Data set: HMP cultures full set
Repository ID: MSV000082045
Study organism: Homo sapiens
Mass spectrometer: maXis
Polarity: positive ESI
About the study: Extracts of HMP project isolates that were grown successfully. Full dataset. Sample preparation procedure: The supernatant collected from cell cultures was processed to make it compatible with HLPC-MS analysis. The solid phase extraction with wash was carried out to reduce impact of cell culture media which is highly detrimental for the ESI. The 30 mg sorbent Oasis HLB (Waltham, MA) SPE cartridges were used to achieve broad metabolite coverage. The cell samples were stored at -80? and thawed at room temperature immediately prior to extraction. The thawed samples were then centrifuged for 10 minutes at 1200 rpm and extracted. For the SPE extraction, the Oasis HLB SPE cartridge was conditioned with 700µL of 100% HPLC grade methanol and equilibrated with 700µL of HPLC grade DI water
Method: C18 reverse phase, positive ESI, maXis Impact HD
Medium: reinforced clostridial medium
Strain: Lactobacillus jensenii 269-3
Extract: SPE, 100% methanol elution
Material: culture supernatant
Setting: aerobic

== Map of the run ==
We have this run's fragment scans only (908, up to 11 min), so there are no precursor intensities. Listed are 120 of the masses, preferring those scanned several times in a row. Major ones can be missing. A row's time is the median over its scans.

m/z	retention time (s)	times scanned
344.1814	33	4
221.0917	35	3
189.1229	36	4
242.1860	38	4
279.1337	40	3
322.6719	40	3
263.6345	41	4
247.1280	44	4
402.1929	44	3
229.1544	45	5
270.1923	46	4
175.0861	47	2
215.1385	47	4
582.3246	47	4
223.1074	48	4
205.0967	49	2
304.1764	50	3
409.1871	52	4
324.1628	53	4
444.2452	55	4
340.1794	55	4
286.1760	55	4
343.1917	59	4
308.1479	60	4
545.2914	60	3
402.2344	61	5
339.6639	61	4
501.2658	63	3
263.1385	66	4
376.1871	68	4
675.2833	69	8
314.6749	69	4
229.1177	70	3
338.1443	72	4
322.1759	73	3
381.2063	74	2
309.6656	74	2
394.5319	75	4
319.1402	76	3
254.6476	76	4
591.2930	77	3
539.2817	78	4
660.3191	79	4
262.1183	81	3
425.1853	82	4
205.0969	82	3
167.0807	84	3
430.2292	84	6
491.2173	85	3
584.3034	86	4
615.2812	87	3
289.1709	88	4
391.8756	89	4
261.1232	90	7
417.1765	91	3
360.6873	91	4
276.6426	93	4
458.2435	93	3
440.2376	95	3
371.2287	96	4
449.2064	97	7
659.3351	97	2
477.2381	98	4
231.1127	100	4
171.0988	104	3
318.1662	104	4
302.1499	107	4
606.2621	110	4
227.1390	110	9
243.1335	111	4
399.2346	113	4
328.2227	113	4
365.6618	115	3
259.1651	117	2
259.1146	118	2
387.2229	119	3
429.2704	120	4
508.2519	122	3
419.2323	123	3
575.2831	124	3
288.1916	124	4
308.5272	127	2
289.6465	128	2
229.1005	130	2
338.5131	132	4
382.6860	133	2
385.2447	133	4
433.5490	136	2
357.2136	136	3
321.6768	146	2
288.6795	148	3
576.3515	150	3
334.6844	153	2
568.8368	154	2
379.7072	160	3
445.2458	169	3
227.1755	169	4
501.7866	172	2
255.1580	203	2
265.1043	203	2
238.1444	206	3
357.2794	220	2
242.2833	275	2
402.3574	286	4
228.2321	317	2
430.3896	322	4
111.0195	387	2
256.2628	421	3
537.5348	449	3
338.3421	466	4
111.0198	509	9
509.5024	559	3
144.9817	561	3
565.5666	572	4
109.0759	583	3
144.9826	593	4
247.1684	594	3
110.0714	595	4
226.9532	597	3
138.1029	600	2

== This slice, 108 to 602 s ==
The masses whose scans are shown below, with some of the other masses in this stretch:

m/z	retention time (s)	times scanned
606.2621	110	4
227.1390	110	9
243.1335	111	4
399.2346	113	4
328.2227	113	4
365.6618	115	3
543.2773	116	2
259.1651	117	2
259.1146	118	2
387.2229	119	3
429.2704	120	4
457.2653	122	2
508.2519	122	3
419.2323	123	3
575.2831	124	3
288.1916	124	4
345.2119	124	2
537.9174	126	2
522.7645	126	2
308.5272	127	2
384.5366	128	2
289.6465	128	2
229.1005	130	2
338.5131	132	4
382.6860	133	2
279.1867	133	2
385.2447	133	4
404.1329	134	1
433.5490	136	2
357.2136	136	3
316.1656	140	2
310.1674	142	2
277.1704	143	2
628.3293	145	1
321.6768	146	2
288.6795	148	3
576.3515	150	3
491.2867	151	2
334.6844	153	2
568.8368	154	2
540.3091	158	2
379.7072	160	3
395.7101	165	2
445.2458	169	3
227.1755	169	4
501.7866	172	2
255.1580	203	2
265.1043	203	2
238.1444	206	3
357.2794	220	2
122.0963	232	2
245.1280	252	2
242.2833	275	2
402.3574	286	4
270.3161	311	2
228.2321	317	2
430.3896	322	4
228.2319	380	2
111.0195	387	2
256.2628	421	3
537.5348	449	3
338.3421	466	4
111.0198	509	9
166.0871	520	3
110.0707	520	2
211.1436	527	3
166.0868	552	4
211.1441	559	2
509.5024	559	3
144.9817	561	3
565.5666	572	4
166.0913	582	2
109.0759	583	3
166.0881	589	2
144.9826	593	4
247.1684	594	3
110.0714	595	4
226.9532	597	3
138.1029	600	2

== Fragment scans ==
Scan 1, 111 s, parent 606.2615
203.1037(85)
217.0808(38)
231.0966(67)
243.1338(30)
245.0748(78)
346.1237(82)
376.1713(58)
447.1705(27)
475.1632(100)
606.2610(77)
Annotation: C24H40N5O13+; most likely C24H39N5O13 as [M+H]+. No structure assigned. (p = 0.96).
Peak formulas, by exact mass: 203.1037 C11H13N3O+•; 217.0808 C8H13N2O5+; 231.0966 C9H15N2O5+; 243.1338 C11H19N2O4+; 245.0748 C9H13N2O6+; 346.1237 C13H20N3O8+; 447.1705 C17H27N4O10+; 475.1632 C18H27N4O11+; 606.2610 C24H40N5O13+ (precursor)
Structure candidates for C24H39N5O13 [M+H]+, most likely first: CCC(C)C(NC(=O)C(CCC(=O)O)NC(=O)C(CC(=O)O)NC(=O)C(CCC(=O)O)NC(=O)C(N)C(C)O)C(=O)O (in silico): 0.06; CC(C)CC(NC(=O)C(CCC(=O)O)NC(=O)C(CC(=O)O)NC(=O)C(CCC(=O)O)NC(=O)C(N)C(C)O)C(=O)O (in silico): 0.04; something else: 0.90

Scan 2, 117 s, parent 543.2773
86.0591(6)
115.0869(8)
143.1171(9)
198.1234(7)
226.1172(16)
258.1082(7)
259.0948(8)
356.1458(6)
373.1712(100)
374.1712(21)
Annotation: C23H39N6O9+; most likely C23H38N6O9 as [M+H]+. No structure assigned. (p = 0.96).
Peak formulas, by exact mass: 86.0591 C4H8NO+; 115.0869 C5H11N2O+; 143.1171 C7H15N2O+; 198.1234 C9H16N3O2+; 226.1172 C10H16N3O3+; 258.1082 C10H16N3O5+; 373.1712 C15H25N4O7+
Structure candidates for C23H38N6O9 [M+H]+, most likely first: CCC(C)C(NC(=O)CN)C(=O)N1CCCC1C(=O)NC(CCC(N)=O)C(=O)NC(CCC(=O)O)C(=O)O (in silico): 0.12; CC(C)CC(NC(=O)CN)C(=O)N1CCCC1C(=O)NC(CCC(N)=O)C(=O)NC(CCC(=O)O)C(=O)O (in silico): 0.09; something else: 0.79

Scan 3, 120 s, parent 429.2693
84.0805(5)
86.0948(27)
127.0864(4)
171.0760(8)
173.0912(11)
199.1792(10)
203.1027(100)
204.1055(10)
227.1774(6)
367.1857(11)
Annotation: C20H37N4O6+; most likely C20H36N4O6 as [M+H]+. No structure assigned. (p = 0.92).
Peak formulas, by exact mass: 84.0805 C5H10N+; 127.0864 C6H11N2O+; 171.0760 C7H11N2O3+; 173.0912 C7H13N2O3+; 199.1792 C11H23N2O+; 203.1027 C8H15N2O4+; 227.1774 C17H23+

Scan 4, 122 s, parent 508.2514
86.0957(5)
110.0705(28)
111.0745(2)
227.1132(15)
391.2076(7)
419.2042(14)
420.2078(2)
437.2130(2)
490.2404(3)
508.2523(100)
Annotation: C22H34N7O7+; most likely C22H33N7O7 as [M+H]+. No structure assigned. (p = 0.92). Likely class: Polypeptides.
Peak formulas, by exact mass: 86.0957 C5H12N+; 110.0705 C5H8N3+; 391.2076 C18H27N6O4+; 437.2130 C19H29N6O6+ (loss of C3H5NO); 490.2404 C22H32N7O6+ (loss of H2O); 508.2523 C22H34N7O7+ (precursor)
Structure candidates for C22H33N7O7 [M+H]+, most likely first: CCC(C)C(NC(=O)CNC(=O)C1CCC(=O)N1)C(=O)NC(Cc1cnc[nH]1)C(=O)NC(C)C(=O)O (in silico): 0.21; something else: 0.79

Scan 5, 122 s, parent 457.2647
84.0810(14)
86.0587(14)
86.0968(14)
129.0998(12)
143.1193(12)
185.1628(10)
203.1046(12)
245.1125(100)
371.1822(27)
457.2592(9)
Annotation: C21H37N4O7+; most likely C21H36N4O7 as [M+H]+. No structure assigned. (p = 0.94).
Peak formulas, by exact mass: 84.0810 C5H10N+; 86.0587 C4H8NO+; 86.0968 C5H12N+; 185.1628 C10H21N2O+; 245.1125 C10H17N2O5+; 457.2592 C21H37N4O7+ (precursor)

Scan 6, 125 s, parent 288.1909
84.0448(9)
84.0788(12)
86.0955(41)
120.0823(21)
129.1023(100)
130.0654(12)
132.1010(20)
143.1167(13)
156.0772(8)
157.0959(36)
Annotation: C13H26N3O4+; most likely C13H25N3O4 as [M+H]+. No structure assigned. (p = 0.96).
Peak formulas, by exact mass: 84.0448 C4H6NO+; 86.0955 C5H12N+; 130.0654 C9H8N+; 132.1010 C6H14NO2+; 143.1167 C7H15N2O+; 157.0959 C7H13N2O2+
Structure candidates for C13H25N3O4 [M+H]+, most likely first: Gly-Val-Ile, CCC(C)C(NC(=O)C(NC(=O)CN)C(C)C)C(=O)O: 0.06; Gly-Val-Leu, CC(C)CC(NC(=O)C(NC(=O)CN)C(C)C)C(=O)O: 0.04; something else: 0.90

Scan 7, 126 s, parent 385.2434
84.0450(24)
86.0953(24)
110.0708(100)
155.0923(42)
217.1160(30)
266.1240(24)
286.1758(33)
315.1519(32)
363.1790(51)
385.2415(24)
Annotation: C18H33N4O5+; most likely C18H32N4O5 as [M+H]+. No structure assigned. (p = 0.96).
Peak formulas, by exact mass: 84.0450 C4H6NO+; 86.0953 C5H12N+; 110.0708 C5H8N3+; 155.0923 C6H11N4O+; 217.1160 C9H17N2O4+; 266.1240 C13H18N2O4+•; 286.1758 C13H24N3O4+ (loss of C5H9NO); 385.2415 C18H33N4O5+ (precursor)

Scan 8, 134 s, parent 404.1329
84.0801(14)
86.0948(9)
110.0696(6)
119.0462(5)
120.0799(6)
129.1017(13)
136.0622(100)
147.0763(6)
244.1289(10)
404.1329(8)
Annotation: C14H23N5O7P+; most likely C14H22N5O7P as [M+H]+. No structure assigned. (p = 0.94). Likely class: Purine nucleotides.
Peak formulas, by exact mass: 84.0801 C5H10N+; 86.0948 C5H12N+; 110.0696 C5H8N3+; 147.0763 C5H11N2O3+; 404.1329 C14H23N5O7P+ (precursor)

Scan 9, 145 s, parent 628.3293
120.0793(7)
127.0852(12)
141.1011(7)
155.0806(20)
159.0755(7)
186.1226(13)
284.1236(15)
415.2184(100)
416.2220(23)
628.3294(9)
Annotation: C27H46N7O10+; most likely C27H45N7O10 as [M+H]+. No structure assigned. (p = 0.96).
Peak formulas, by exact mass: 127.0852 C6H11N2O+; 141.1011 C7H13N2O+; 155.0806 C7H11N2O2+; 159.0755 C6H11N2O3+; 186.1226 C8H16N3O2+; 628.3294 C27H46N7O10+ (precursor)
Structure candidates for C27H45N7O10 [M+H]+, most likely first: CCC(C)C(NC(=O)C(CCC(=O)O)NC(=O)CNC(=O)C1CCCN1C(=O)C(NC(=O)C(N)CC(N)=O)C(C)C)C(=O)O (in silico): 0.08; CC(C)CC(NC(=O)C(CCC(=O)O)NC(=O)CNC(=O)C1CCCN1C(=O)C(NC(=O)C(N)CC(N)=O)C(C)C)C(=O)O (in silico): 0.03; something else: 0.89

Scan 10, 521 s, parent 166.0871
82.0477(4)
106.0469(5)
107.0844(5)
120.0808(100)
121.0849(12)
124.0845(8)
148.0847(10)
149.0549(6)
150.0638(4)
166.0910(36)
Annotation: Tentatively Phenylalanine, NC(Cc1ccccc1)C(=O)O (C9H11NO2, [M+H]+). A better scan would help confirm this. (p = 0.53).
Peak formulas, by exact mass: 107.0844 C8H11+ (loss of CHNO2)
Structure candidates for C9H11NO2 [M+H]+, most likely first: Phenylalanine, NC(Cc1ccccc1)C(=O)O: 0.53; something else: 0.47

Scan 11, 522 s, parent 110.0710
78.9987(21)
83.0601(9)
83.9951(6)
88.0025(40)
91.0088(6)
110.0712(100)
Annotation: C5H8N3+; most likely C5H7N3 as [M+H]+. No structure assigned.

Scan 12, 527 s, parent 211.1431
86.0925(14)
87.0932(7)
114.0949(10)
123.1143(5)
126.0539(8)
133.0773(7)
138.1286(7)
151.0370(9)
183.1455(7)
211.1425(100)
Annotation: Best ion formula, uncertain: C11H19N2O2+.

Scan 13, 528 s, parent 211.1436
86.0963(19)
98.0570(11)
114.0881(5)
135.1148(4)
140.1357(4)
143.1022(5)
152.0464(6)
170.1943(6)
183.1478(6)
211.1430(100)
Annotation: [M+H]+ of C11H18N2O2; a weak lead is Cyclo(proline-leucine), CC(C)CC1NC(=O)C2CCCN2C1=O or something close to it.

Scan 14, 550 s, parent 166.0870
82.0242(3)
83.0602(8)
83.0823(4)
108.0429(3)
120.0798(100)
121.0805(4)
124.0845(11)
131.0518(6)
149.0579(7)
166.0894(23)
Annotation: Likely Phenylalanine, NC(Cc1ccccc1)C(=O)O (C9H11NO2, [M+H]+). A better scan would help confirm this. (p = 0.83).
Peak formulas, by exact mass: 149.0579 C9H9O2+ (loss of NH3)
Structure candidates for C9H11NO2 [M+H]+, most likely first: Phenylalanine, NC(Cc1ccccc1)C(=O)O: 0.83; something else: 0.17

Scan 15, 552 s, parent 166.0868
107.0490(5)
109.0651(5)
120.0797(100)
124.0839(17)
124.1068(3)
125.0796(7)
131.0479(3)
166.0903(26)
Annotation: Likely Phenylalanine, NC(Cc1ccccc1)C(=O)O (C9H11NO2, [M+H]+). (p = 0.88).
Peak formulas, by exact mass: 107.0490 C7H7O+ (loss of C2H5NO); 109.0651 C7H9O+ (loss of C2H3NO)
Structure candidates for C9H11NO2 [M+H]+, most likely first: Phenylalanine, NC(Cc1ccccc1)C(=O)O: 0.88; something else: 0.12

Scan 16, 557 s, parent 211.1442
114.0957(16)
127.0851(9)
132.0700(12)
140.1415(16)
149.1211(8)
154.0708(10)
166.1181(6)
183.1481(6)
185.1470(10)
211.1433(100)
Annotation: Best ion formula, uncertain: C11H19N2O2+.

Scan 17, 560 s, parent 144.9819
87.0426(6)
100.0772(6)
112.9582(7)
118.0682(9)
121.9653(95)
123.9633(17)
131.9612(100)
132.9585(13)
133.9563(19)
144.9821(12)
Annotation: Likely inorganic or metal-containing ion. (p = 0.80)

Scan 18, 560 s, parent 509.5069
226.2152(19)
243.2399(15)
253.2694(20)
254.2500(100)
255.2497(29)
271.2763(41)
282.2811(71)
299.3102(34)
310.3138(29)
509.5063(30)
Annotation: Composition C32H65N2O2+; not identified further. A better scan would help confirm this.

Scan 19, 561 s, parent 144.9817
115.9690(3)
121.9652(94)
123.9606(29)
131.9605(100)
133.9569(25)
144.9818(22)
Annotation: Likely inorganic or metal-containing ion. (p = 0.80)

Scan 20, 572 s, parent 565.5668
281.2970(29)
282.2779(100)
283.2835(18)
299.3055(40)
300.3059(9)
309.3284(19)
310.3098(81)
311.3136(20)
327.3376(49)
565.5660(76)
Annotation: Likely N-[2-(hexadecanoylamino)ethyl]octadecanamide, CCCCCCCCCCCCCCCCCC(=O)NCCNC(=O)CCCCCCCCCCCCCCC or a close isomer (C36H72N2O2, [M+H]+). (p = 0.72).
Peak formulas, by exact mass: 282.2779 C18H36NO+; 299.3055 C18H39N2O+; 310.3098 C20H40NO+; 327.3376 C20H43N2O+; 565.5660 C36H73N2O2+ (precursor)

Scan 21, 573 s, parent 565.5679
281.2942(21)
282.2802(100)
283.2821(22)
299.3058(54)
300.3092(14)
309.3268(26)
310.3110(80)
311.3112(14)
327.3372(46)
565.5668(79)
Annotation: Composition C36H73N2O2+; not identified further. (p = 1.00).
Peak formulas, by exact mass: 281.2942 C18H37N2+; 299.3058 C18H39N2O+; 309.3268 C20H41N2+; 310.3110 C20H40NO+; 327.3372 C20H43N2O+; 565.5668 C36H73N2O2+ (precursor)

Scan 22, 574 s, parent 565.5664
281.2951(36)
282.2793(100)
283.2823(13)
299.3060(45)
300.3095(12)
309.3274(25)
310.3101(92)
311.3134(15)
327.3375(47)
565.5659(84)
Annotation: Likely N-[2-(hexadecanoylamino)ethyl]octadecanamide, CCCCCCCCCCCCCCCCCC(=O)NCCNC(=O)CCCCCCCCCCCCCCC or a close isomer (C36H72N2O2, [M+H]+). (p = 0.73). Likely class: Fatty Acyls.
Peak formulas, by exact mass: 281.2951 C18H37N2+; 282.2793 C18H36NO+; 299.3060 C18H39N2O+; 309.3274 C20H41N2+; 310.3101 C20H40NO+; 327.3375 C20H43N2O+; 565.5659 C36H73N2O2+ (precursor)

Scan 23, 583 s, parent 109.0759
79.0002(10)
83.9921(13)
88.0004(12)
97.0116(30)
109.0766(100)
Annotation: C6H9N2+; most likely C6H8N2 as [M+H]+. No structure assigned.

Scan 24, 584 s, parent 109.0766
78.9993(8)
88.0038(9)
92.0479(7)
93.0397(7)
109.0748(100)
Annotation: C6H9N2+; most likely C6H8N2 as [M+H]+. No structure assigned.

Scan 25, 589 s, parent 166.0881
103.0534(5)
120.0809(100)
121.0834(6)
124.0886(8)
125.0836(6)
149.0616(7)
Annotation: Best ion formula, uncertain: C6H16NO2S+. A better scan would help confirm this.

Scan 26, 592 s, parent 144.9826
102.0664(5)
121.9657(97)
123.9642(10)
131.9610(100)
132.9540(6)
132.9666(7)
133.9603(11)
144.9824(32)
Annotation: Likely inorganic or metal-containing ion. (p = 0.80)

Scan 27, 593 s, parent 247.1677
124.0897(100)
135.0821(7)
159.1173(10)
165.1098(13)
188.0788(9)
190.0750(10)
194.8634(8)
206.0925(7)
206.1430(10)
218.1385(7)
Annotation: Best ion formula, uncertain: C12H19N6+. A better scan would help confirm this. Much of the strong signal is not assigned to this ion.

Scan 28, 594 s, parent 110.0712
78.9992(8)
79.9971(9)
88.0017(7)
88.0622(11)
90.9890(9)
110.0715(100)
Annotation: C5H8N3+; most likely C5H7N3 as [M+H]+. No structure assigned.

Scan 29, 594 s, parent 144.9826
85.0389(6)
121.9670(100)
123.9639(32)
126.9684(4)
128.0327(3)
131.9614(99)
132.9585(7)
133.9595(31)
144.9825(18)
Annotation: Likely inorganic or metal-containing ion. (p = 0.80)

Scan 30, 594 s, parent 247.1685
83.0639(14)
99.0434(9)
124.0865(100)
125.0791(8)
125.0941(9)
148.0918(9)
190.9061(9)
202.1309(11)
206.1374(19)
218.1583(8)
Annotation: Best ion formula, uncertain: C12H19N6+. A better scan would help confirm this. (p = 0.86).
Peak formulas, by exact mass: 124.0865 C6H10N3+

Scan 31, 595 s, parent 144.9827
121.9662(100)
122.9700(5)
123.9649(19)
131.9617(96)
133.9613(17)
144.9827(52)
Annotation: Likely inorganic or metal-containing ion. (p = 0.80)

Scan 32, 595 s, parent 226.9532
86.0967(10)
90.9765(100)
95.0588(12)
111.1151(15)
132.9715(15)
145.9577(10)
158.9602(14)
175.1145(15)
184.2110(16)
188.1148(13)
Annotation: Likely salt cluster ion. A better scan would help confirm this. (p = 0.95)

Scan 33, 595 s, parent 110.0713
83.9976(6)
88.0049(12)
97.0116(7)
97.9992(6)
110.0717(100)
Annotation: C5H8N3+; most likely C5H7N3 as [M+H]+. No structure assigned.

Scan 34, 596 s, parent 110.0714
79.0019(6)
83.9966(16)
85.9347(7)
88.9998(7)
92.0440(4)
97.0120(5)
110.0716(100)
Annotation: Composition C5H8N3+; not identified further. A better scan would help confirm this.

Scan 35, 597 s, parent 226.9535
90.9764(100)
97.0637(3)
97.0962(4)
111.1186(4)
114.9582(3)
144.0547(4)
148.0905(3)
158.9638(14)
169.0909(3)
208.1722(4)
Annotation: Likely salt cluster ion. A better scan would help confirm this. (p = 0.93)

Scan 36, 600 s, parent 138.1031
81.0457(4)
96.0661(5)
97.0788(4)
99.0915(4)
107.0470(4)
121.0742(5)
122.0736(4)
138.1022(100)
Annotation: Composition C7H12N3+; not identified further. A better scan would help confirm this.

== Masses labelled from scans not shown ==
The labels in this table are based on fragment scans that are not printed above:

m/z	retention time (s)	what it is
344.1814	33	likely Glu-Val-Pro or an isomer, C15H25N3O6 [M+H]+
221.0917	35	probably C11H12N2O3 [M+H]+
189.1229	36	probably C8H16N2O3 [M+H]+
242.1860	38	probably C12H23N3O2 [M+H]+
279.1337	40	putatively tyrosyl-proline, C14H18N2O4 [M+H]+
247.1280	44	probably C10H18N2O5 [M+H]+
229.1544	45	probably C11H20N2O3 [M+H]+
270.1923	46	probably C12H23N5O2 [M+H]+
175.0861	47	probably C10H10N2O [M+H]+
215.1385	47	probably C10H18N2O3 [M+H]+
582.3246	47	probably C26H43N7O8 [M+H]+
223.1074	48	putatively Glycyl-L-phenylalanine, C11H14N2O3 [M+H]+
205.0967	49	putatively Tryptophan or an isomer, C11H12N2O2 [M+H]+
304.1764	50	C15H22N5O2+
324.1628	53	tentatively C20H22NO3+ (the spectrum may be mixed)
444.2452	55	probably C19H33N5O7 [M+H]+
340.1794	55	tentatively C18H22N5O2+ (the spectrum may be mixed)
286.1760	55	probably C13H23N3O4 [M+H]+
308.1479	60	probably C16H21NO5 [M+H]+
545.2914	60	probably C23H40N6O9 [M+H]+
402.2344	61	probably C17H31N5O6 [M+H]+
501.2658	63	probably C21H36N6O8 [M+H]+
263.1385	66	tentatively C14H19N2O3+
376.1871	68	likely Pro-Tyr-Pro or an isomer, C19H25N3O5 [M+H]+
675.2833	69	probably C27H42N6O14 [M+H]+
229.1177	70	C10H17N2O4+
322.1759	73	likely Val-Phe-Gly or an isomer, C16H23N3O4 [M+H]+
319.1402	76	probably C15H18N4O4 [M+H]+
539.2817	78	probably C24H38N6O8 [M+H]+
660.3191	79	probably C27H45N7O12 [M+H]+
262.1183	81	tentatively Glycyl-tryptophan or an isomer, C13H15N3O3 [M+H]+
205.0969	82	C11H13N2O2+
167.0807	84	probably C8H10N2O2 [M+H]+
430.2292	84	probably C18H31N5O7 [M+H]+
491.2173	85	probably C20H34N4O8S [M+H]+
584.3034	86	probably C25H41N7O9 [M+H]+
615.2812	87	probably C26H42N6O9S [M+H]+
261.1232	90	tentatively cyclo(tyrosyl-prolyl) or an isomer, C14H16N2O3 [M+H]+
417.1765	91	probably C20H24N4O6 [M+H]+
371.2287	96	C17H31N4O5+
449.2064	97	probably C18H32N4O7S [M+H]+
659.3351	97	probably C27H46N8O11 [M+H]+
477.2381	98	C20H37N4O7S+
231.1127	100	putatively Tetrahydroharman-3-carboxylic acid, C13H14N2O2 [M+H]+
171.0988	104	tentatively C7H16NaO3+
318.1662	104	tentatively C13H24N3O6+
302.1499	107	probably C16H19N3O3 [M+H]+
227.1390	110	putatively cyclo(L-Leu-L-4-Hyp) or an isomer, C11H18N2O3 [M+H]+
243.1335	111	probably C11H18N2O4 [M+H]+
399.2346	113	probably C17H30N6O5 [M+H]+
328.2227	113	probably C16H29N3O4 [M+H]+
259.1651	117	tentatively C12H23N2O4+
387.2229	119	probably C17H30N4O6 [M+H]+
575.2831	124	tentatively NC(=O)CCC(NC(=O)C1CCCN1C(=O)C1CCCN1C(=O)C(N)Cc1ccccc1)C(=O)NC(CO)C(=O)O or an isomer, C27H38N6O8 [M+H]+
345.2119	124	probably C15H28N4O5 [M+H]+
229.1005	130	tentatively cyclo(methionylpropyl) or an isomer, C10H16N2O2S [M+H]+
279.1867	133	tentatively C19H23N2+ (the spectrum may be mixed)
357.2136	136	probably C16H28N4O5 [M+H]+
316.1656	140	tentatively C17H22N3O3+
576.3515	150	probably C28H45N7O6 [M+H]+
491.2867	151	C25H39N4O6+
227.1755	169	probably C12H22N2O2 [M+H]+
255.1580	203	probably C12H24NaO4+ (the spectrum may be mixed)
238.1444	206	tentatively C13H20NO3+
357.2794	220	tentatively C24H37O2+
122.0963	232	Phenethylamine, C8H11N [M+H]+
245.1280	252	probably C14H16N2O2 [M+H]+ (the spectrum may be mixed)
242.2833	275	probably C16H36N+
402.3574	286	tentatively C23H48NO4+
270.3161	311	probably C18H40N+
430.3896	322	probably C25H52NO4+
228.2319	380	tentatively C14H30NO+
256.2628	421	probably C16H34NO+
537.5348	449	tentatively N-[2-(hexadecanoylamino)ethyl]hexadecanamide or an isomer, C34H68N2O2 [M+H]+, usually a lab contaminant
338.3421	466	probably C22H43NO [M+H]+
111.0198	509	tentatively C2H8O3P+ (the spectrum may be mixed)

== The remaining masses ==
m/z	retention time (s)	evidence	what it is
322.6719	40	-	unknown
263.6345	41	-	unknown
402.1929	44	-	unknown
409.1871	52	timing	probably [2M+H]+ of the molecule that gives 205.0967 (putatively Tryptophan or an isomer)
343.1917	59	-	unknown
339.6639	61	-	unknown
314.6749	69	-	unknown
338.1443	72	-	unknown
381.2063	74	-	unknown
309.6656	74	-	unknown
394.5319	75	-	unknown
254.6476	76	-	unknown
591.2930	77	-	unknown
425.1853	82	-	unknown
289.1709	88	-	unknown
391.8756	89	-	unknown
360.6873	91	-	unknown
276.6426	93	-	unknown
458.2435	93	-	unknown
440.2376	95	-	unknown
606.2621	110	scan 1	probably C24H39N5O13 [M+H]+
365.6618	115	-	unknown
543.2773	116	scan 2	probably C23H38N6O9 [M+H]+
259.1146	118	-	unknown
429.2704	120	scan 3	probably C20H36N4O6 [M+H]+
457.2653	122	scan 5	probably C21H36N4O7 [M+H]+
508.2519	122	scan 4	probably C22H33N7O7 [M+H]+
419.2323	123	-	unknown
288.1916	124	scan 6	probably C13H25N3O4 [M+H]+
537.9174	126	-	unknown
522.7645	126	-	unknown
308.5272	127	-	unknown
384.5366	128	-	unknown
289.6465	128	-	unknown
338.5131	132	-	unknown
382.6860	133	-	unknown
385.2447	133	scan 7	probably C18H32N4O5 [M+H]+
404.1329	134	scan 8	probably C14H22N5O7P [M+H]+
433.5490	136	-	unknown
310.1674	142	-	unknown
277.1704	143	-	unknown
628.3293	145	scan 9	probably C27H45N7O10 [M+H]+
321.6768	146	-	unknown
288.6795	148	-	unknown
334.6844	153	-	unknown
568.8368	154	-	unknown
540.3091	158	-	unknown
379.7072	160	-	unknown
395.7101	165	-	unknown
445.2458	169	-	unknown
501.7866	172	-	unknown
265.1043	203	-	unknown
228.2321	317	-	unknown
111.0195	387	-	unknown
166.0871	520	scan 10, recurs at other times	tentatively Phenylalanine, C9H11NO2 [M+H]+ (perhaps background, or a peak's tail)
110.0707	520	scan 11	probably C5H7N3 [M+H]+
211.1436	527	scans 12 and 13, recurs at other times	tentatively Cyclo(proline-leucine) or an isomer, C11H18N2O2 [M+H]+ (perhaps background, or a peak's tail)
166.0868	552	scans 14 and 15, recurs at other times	likely Phenylalanine, C9H11NO2 [M+H]+ (perhaps background, or a peak's tail)
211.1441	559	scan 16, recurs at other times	tentatively C11H19N2O2+ (perhaps background, or a peak's tail)
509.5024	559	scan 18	probably C32H65N2O2+
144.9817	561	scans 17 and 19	probably an inorganic or metal-containing ion
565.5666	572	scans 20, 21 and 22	likely N-[2-(hexadecanoylamino)ethyl]octadecanamide or an isomer, C36H72N2O2 [M+H]+, usually a lab contaminant
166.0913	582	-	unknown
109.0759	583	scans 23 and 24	probably C6H8N2 [M+H]+
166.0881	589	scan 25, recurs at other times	tentatively C6H16NO2S+ (perhaps background, or a peak's tail)
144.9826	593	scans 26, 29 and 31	probably an inorganic or metal-containing ion
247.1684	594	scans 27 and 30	tentatively C12H19N6+ (the spectrum may be mixed)
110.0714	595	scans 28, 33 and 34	probably C5H7N3 [M+H]+
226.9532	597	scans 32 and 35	probably a salt cluster ion
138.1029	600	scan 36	probably C7H12N3+

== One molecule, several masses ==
- At 49 s, 2 masses probably come from one molecule, putatively Tryptophan or an isomer (C11H12N2O2): 205.0967 [M+H]+ and 409.1871 [2M+H]+.